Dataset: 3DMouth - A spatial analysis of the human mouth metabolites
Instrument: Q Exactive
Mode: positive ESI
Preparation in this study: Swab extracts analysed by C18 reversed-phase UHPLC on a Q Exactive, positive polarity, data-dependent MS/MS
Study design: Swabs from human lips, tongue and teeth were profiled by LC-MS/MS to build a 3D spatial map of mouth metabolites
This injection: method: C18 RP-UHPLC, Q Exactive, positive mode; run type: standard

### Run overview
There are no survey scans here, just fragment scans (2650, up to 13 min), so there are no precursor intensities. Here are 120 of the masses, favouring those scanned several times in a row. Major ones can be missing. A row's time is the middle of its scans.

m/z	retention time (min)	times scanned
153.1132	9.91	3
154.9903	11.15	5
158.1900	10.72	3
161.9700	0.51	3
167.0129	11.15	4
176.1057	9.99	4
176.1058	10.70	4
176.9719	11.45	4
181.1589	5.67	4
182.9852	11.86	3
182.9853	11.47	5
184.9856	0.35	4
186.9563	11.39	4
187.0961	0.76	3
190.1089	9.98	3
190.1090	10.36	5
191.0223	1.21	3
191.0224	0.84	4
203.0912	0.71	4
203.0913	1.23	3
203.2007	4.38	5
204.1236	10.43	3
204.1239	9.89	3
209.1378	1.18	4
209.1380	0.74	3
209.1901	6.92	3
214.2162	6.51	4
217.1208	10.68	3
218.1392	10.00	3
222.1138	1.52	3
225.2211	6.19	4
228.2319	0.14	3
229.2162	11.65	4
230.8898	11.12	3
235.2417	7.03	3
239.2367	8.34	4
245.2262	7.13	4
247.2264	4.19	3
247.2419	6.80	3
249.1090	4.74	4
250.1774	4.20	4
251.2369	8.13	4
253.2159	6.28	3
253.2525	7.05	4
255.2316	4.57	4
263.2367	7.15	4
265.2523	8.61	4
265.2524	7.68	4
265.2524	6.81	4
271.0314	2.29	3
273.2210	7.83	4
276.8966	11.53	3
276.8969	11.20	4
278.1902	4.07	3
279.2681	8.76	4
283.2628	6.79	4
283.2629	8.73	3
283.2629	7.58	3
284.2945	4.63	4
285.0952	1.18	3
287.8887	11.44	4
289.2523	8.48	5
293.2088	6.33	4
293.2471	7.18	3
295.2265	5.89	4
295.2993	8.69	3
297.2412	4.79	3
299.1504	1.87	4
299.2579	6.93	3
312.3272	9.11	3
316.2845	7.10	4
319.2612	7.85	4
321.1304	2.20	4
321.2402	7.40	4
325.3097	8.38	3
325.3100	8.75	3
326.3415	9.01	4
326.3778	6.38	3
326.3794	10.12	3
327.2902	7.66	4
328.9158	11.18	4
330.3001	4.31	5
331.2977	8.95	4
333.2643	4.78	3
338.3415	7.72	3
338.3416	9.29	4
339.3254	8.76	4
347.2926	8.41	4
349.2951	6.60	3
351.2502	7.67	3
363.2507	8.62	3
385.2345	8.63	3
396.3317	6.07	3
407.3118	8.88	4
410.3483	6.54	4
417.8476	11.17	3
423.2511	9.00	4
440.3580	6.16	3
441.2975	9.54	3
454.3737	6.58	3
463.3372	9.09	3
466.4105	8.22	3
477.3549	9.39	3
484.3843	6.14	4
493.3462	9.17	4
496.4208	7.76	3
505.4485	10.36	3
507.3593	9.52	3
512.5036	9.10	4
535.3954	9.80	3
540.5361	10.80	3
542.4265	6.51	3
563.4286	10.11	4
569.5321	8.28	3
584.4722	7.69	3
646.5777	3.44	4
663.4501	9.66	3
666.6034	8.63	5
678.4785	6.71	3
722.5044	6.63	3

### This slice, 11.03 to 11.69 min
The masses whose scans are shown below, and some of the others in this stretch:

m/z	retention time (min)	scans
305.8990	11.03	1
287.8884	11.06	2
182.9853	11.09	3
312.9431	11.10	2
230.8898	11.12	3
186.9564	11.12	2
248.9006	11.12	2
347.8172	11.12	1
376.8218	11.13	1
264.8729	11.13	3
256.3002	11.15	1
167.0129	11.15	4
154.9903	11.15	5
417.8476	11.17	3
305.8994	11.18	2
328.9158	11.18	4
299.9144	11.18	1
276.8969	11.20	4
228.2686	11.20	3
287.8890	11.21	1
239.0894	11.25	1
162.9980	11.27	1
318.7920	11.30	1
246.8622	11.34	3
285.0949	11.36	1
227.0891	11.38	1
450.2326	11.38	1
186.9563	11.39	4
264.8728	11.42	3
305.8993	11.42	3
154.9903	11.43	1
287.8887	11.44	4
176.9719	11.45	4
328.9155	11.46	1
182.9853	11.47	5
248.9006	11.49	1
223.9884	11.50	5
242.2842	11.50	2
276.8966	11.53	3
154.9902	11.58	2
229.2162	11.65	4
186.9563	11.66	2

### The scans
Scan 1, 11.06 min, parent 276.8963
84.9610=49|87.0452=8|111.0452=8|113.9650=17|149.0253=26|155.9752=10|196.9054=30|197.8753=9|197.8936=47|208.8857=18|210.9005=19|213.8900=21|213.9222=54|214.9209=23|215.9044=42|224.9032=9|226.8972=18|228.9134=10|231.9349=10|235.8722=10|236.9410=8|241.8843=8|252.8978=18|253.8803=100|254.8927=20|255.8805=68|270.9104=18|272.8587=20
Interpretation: Reads as inorganic or metal-containing ion. Estimated probability 0.80.

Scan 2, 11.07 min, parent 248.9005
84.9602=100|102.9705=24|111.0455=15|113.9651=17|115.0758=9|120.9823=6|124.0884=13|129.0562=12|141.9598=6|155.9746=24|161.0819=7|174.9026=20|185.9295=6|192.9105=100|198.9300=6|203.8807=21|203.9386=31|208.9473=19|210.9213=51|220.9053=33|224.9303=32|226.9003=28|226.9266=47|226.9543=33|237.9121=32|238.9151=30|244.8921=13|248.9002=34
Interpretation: Reads as inorganic or metal-containing ion. Estimated probability 0.80.

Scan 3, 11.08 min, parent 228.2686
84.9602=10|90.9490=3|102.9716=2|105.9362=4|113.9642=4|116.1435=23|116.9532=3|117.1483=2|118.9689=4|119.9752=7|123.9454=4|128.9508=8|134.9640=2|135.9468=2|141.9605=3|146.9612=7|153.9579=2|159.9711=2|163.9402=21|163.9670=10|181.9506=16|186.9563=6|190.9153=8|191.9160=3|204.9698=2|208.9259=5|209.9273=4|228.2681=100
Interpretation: Ion formula probably C15H34N+.

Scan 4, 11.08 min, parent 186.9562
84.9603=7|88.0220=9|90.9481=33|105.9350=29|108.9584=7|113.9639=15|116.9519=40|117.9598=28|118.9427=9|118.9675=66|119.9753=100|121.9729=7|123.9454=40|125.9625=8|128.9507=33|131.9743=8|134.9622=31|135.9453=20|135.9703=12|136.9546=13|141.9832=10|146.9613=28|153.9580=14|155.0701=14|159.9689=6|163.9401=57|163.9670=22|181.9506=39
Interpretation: Reads as inorganic or metal-containing ion. Estimated probability 0.80.

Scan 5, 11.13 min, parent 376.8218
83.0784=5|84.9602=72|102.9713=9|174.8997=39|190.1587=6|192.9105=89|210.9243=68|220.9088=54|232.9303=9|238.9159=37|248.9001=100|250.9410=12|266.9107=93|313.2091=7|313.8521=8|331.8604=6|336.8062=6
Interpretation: Reads as inorganic or metal-containing ion. Estimated probability 0.80.

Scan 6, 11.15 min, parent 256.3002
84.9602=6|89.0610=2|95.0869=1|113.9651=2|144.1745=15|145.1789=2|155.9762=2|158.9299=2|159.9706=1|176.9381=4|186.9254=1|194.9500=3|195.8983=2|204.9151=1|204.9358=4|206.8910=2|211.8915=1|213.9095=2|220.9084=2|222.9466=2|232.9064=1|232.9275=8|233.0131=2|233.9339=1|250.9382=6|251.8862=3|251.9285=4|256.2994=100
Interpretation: Reads as inorganic or metal-containing ion. Estimated probability 0.80.

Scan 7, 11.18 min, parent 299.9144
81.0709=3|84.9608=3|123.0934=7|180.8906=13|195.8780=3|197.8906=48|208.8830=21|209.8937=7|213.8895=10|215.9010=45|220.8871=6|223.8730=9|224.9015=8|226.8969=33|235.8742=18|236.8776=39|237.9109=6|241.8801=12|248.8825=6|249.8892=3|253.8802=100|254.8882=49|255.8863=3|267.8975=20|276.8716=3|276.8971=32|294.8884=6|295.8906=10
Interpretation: Reads as inorganic or metal-containing ion. Estimated probability 0.80.

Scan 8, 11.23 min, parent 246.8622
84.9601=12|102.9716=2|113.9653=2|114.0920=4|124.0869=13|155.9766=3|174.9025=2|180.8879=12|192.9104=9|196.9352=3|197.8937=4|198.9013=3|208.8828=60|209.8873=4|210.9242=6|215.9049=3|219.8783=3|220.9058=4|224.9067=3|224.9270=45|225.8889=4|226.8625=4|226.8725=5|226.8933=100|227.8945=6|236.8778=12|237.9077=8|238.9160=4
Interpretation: Reads as inorganic or metal-containing ion. Estimated probability 0.80.

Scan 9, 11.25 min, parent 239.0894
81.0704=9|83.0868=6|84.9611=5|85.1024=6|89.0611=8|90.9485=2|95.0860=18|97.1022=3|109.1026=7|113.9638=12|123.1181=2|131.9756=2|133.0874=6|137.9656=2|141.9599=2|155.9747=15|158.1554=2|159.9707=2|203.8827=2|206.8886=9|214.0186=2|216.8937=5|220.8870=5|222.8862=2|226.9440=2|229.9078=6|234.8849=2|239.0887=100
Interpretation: Reads as inorganic or metal-containing ion. A better scan would help confirm this. Estimated probability 0.78.

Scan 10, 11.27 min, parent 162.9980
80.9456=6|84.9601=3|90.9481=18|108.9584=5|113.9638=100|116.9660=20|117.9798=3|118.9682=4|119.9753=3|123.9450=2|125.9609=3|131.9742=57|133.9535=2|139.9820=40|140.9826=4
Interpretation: Reads as inorganic or metal-containing ion. Estimated probability 0.80.

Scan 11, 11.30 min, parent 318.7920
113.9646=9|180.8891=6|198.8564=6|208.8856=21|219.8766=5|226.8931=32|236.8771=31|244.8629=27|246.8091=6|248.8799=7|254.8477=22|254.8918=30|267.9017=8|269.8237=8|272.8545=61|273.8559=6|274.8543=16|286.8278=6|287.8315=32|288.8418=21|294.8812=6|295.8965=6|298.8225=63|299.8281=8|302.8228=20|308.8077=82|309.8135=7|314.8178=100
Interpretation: Reads as inorganic or metal-containing ion. Estimated probability 0.80.

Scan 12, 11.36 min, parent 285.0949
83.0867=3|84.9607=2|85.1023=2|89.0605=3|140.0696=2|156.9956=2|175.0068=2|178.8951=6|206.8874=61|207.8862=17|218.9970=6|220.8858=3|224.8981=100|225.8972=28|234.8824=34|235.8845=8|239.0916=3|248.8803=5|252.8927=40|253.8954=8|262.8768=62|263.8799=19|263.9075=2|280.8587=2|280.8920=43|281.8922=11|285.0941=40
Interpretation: Reads as inorganic or metal-containing ion. Estimated probability 0.80.

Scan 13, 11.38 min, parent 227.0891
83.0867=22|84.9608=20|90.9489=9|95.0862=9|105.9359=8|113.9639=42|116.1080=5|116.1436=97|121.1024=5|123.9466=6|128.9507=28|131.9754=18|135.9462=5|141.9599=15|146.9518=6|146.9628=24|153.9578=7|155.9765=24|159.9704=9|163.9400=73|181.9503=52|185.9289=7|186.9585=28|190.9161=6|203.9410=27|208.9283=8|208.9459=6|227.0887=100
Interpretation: Reads as inorganic or metal-containing ion. A better scan would help confirm this. Estimated probability 0.78.

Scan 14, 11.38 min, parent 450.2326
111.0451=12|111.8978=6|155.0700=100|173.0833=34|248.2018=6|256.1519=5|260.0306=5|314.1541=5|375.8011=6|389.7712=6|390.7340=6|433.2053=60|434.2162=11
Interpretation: Tentatively Lactone G (AA-DEG), O=C1CCCCC(=O)OCCOCCO1 (C10H16O5, [2M+NH4]+). Another ion of the same compound would help confirm this. Estimated probability 0.58.
Fragment ions:
  111.0451 C6H7O2+
  155.0700 C8H11O3+
  173.0833 C11H11NO+•
  248.2018 C16H26NO+
  434.2162 C20H34O10+•

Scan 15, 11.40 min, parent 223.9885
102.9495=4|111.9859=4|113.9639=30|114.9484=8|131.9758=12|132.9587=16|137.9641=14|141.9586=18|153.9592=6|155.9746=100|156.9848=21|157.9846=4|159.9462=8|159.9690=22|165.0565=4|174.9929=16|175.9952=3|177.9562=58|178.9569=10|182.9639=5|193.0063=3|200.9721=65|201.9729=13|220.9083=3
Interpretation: Reads as inorganic or metal-containing ion. Estimated probability 0.80.

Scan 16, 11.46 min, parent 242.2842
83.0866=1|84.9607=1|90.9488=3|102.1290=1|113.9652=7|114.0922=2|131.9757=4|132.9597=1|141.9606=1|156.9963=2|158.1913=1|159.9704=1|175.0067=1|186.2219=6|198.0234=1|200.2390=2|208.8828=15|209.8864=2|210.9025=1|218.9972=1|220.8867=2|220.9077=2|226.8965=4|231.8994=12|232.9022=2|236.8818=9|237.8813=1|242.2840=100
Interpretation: Ion formula probably C16H36N+.

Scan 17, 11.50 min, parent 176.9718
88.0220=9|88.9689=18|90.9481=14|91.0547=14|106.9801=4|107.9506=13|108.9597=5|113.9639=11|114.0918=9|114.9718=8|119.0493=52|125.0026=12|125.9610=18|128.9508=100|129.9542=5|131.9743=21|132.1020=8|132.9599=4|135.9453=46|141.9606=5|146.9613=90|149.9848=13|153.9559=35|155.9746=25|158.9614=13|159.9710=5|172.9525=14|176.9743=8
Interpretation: Reads as inorganic or metal-containing ion. Estimated probability 0.80.

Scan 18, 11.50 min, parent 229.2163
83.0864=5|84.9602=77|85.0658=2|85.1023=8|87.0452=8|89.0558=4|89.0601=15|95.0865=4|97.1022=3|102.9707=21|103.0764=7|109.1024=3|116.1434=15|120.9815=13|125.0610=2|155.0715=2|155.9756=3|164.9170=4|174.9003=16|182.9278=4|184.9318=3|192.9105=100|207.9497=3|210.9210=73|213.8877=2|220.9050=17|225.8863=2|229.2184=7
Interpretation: Ion C14H29O2+, likely [M+H]+ of C14H28O2; structure open. Much of the strong signal is not assigned to this ion.

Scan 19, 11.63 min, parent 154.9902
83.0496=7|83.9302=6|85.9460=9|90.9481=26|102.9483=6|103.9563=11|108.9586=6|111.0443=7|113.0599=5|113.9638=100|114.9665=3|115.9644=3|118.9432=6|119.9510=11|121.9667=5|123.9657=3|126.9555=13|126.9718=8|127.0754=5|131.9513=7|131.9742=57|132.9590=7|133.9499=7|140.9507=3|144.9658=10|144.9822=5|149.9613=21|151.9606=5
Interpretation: Reads as inorganic or metal-containing ion. Estimated probability 0.80.

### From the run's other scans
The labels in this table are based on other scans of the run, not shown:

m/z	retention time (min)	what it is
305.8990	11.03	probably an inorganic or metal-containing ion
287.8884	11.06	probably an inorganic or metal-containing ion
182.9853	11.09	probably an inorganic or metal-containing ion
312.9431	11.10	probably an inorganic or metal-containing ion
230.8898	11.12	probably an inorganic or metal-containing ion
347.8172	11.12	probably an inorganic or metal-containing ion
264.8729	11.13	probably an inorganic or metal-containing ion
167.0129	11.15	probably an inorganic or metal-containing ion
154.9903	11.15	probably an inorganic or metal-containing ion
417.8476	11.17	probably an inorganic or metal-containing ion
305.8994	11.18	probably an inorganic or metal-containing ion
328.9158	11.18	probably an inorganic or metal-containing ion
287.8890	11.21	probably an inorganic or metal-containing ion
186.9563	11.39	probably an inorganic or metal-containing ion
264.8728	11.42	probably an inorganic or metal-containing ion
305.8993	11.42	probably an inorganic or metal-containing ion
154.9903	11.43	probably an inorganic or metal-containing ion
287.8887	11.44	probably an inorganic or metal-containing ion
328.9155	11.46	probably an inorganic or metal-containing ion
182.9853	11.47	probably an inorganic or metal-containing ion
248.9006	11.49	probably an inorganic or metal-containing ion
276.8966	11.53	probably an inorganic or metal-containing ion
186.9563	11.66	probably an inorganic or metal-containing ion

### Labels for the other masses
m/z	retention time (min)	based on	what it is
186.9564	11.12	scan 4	probably an inorganic or metal-containing ion
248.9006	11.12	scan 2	probably an inorganic or metal-containing ion
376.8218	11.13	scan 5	probably an inorganic or metal-containing ion
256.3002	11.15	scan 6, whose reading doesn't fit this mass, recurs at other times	not assigned (perhaps background, or a peak's tail)
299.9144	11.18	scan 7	probably an inorganic or metal-containing ion
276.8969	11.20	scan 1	probably an inorganic or metal-containing ion
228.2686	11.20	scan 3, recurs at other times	tentatively C15H34N+ (perhaps background, or a peak's tail)
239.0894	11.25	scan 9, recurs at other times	probably an inorganic or metal-containing ion (perhaps background, or a peak's tail)
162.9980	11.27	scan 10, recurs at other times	probably an inorganic or metal-containing ion (perhaps background, or a peak's tail)
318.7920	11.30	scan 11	probably an inorganic or metal-containing ion
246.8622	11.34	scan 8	probably an inorganic or metal-containing ion
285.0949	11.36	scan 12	probably an inorganic or metal-containing ion
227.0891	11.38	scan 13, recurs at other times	probably an inorganic or metal-containing ion (perhaps background, or a peak's tail)
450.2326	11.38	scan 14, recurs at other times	tentatively Lactone G (AA-DEG), C10H16O5 [2M+NH4]+, usually a lab contaminant (perhaps background, or a peak's tail)
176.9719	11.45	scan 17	probably an inorganic or metal-containing ion
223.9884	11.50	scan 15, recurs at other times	probably an inorganic or metal-containing ion (perhaps background, or a peak's tail)
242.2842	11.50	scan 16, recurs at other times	tentatively C16H36N+ (perhaps background, or a peak's tail)
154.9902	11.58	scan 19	probably an inorganic or metal-containing ion
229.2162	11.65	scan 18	probably C14H28O2 [M+H]+ (the spectrum may be mixed)